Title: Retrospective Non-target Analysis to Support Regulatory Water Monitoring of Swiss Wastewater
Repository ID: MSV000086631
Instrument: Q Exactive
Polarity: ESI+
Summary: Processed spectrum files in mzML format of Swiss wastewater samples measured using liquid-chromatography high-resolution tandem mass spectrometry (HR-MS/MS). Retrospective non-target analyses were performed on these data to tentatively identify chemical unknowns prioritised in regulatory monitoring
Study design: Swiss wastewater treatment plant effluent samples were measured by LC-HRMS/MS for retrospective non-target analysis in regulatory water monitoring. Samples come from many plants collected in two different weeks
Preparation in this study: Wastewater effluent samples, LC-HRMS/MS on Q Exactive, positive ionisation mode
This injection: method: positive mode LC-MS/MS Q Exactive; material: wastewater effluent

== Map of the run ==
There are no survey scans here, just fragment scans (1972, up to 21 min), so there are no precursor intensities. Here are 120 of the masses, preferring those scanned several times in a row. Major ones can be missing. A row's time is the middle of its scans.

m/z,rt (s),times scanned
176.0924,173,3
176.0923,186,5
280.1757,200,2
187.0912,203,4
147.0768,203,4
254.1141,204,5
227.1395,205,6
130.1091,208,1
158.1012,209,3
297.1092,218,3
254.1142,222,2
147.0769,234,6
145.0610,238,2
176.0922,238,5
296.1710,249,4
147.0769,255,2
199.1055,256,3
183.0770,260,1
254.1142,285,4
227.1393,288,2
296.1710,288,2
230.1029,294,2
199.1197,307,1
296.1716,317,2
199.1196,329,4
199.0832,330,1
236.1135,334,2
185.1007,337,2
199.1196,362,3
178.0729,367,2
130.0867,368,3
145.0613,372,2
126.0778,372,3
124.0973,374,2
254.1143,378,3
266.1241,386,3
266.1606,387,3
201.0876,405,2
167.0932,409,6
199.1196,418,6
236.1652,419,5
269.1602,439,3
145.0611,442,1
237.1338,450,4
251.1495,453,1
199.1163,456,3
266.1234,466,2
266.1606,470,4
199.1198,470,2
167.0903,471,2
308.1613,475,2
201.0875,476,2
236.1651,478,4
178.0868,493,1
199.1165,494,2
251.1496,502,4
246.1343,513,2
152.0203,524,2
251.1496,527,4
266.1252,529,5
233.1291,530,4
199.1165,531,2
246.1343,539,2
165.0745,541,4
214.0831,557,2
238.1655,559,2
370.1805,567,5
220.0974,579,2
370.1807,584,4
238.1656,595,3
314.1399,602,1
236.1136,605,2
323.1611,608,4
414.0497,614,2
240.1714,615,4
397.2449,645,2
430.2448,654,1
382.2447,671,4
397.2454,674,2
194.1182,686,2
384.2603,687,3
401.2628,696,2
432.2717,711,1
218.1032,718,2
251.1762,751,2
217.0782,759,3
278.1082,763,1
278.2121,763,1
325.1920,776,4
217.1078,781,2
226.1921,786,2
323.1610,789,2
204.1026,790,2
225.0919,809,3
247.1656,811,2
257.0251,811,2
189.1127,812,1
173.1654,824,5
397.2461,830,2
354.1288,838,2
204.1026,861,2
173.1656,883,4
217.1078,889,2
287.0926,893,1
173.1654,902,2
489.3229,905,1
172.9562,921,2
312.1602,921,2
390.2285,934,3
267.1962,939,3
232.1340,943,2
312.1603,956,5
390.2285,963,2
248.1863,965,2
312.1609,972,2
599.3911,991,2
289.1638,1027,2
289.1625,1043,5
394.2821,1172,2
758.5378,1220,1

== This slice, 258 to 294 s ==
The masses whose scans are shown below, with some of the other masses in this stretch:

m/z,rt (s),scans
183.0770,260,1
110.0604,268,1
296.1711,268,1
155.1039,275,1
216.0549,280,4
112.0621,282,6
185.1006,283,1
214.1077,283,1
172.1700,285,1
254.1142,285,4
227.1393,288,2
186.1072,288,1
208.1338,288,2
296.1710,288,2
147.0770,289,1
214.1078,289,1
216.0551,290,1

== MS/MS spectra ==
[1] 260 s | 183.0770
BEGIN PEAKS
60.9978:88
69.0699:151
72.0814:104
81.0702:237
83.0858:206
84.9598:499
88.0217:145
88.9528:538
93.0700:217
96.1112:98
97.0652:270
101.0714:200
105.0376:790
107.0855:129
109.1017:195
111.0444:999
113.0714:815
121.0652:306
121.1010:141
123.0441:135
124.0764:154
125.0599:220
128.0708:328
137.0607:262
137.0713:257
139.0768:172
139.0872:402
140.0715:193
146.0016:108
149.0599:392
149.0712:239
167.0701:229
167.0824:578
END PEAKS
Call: C8H11N2O3+; most likely C8H10N2O3 as [M+H]+. No structure assigned.

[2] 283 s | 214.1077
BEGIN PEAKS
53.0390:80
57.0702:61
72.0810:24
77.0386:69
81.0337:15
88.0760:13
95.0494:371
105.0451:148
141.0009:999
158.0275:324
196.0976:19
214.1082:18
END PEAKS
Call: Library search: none. Formula: undetermined. By mass alone: 105.0451 C6H5N2+, 95.0494 C6H7O+, 77.0386 C6H5+, 57.0702 C4H9+, 53.0390 C4H5+.

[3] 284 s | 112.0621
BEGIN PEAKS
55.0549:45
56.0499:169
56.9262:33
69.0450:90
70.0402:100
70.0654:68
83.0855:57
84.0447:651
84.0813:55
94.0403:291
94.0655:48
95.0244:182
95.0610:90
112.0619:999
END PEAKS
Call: C3H6N5+; most likely C3H5N5 as [M+H]+. No structure assigned.

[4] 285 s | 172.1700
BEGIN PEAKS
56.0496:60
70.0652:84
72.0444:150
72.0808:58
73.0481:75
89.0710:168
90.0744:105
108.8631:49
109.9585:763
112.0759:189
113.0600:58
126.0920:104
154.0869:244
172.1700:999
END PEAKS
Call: Best ion formula, uncertain: C10H22NO+.

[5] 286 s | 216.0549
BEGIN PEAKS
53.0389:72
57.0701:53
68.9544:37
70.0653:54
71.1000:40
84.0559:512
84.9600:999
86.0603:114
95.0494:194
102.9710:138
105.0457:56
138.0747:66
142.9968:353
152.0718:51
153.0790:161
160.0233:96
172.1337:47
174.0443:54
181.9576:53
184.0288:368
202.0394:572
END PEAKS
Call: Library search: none. Formula: undetermined. Precursor loses CH4O to 184.0288. By mass alone: 95.0494 C6H7O+, 86.0603 C4H8NO+, 84.0559 C3H6N3+, 70.0653 C4H8N+, 57.0701 C4H9+, 53.0389 C4H5+.

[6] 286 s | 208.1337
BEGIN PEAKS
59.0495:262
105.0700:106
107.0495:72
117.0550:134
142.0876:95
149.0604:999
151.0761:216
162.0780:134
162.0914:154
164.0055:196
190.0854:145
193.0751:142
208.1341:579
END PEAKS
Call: Best ion formula, uncertain: C12H18NO2+.
Fragment ions: 208.1341 C12H18NO2+ (precursor); 162.0914 C10H12NO+ loss of C2H6O; 151.0761 C9H11O2+ loss of C3H7N; 149.0604 C9H9O2+ loss of C3H9N; 142.0876 C7H12NO2+ loss of C5H6; 107.0495 C7H7O+; 105.0700 C8H9+; 59.0495 C3H7O+

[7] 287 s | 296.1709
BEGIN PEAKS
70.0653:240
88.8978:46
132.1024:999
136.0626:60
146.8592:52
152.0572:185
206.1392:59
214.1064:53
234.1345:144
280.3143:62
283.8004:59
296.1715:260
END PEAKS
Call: C12H26NO7+; most likely C12H25NO7 as [M+H]+. No structure assigned. Class: Carboxylic acids and derivatives. This scan alone may not settle the call.
Ranked candidates for C12H25NO7 [M+H]+: O=C(O)CN(CCOCCO)CCOCCOCCO (in silico) 16%; something else 84%
Fragment ions: 296.1715 C12H26NO7+ (precursor); 234.1345 C10H20NO5+ loss of C2H6O2; 206.1392 C9H20NO4+ loss of C3H6O3; 132.1024 C6H14NO2+; 70.0653 C4H8N+

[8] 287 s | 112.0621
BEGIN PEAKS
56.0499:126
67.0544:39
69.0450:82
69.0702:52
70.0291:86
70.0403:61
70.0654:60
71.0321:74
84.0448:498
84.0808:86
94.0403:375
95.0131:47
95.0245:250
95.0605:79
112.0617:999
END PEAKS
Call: C3H6N5+; most likely C3H5N5 as [M+H]+. No structure assigned.

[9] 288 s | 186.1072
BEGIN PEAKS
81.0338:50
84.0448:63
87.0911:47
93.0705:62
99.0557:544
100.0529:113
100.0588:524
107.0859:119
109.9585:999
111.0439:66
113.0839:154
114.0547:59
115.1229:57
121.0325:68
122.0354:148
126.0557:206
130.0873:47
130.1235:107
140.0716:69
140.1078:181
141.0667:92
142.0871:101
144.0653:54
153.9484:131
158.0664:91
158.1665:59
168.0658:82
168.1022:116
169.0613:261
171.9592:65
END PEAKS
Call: Best ion formula, uncertain: C7H13N4O2+. The selected precursor is its M+1 isotope peak.

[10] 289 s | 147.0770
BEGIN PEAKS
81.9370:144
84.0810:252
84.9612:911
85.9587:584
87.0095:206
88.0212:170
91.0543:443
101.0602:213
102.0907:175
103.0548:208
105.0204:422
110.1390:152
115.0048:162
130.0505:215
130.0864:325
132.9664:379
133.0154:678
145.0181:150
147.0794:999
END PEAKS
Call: Best ion formula, uncertain: C5H11N2O3+.

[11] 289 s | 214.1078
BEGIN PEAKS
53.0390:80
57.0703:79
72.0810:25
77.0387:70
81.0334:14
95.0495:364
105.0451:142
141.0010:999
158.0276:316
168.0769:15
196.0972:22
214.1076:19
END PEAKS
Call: Best ion formula, uncertain: C10H16NO4+. The call may need more than this one scan. Some main peaks are unassigned, so the spectrum may be mixed.

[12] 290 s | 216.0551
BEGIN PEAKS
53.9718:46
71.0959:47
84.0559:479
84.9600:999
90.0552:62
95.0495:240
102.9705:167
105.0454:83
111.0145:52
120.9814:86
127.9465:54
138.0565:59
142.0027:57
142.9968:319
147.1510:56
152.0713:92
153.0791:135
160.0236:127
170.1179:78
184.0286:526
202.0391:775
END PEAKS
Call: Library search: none. Formula: undetermined. Precursor loses CH4O to 184.0286. By mass alone: 152.0713 C8H10NO2+, 105.0454 C6H5N2+, 95.0495 C6H7O+, 90.0552 C3H8NO2+, 84.0559 C3H6N3+.

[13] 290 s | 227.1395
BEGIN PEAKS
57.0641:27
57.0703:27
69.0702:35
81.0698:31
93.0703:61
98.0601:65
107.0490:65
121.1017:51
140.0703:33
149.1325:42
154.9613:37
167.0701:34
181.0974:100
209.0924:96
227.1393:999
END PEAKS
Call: Best ion formula, uncertain: C11H19N2O3+.
Ranked candidates for C11H18N2O3 [M+H]+: Amobarbital, CCC1(CCC(C)C)C(=O)N=C(O)NC1=O 39%; something else 61%
Fragment ions: 227.1393 C11H19N2O3+ (precursor); 181.0974 C9H13N2O2+ loss of C2H6O; 167.0701 C9H11O3+ loss of C2H8N2; 140.0703 C7H10NO2+ loss of C4H9NO; 121.1017 C9H13+; 107.0490 C7H7O+; 98.0601 C5H8NO+; 93.0703 C7H9+; 81.0698 C6H9+; 69.0702 C5H9+; 57.0703 C4H9+

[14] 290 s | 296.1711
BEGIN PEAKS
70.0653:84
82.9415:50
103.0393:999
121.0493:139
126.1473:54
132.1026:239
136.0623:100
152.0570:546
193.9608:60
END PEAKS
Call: Best ion formula, uncertain: C12H26NO7+.
Fragment ions: 132.1026 C6H14NO2+; 121.0493 C4H9O4+; 103.0393 C4H7O3+; 70.0653 C4H8N+

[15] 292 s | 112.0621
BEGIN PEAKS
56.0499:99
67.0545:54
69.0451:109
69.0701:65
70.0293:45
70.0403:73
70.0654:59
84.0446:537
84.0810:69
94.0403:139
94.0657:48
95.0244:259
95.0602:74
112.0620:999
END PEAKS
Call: Ion formula C3H6N5+; adduct and structure open.

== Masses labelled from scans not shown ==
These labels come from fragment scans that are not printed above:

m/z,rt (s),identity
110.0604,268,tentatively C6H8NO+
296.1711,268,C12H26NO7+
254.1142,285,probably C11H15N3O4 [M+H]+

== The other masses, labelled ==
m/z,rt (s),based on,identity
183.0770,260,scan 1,probably C8H10N2O3 [M+H]+
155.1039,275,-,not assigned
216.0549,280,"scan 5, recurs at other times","not assigned (perhaps background, or a peak's tail)"
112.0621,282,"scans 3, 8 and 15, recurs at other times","probably C3H5N5 [M+H]+ (perhaps background, or a peak's tail)"
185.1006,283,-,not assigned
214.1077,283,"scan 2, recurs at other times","not assigned (perhaps background, or a peak's tail)"
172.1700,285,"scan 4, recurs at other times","tentatively C10H22NO+ (perhaps background, or a peak's tail)"
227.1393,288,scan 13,tentatively C11H19N2O3+
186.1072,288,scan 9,perhaps an isotope peak of C7H13N4O2+
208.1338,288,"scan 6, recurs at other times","tentatively C12H18NO2+ (perhaps background, or a peak's tail)"
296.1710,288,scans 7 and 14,probably C12H25NO7 [M+H]+
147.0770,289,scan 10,tentatively C5H11N2O3+
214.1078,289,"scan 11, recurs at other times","tentatively C10H16NO4+ (the spectrum may be mixed) (perhaps background, or a peak's tail)"
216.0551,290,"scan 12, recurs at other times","not assigned (perhaps background, or a peak's tail)"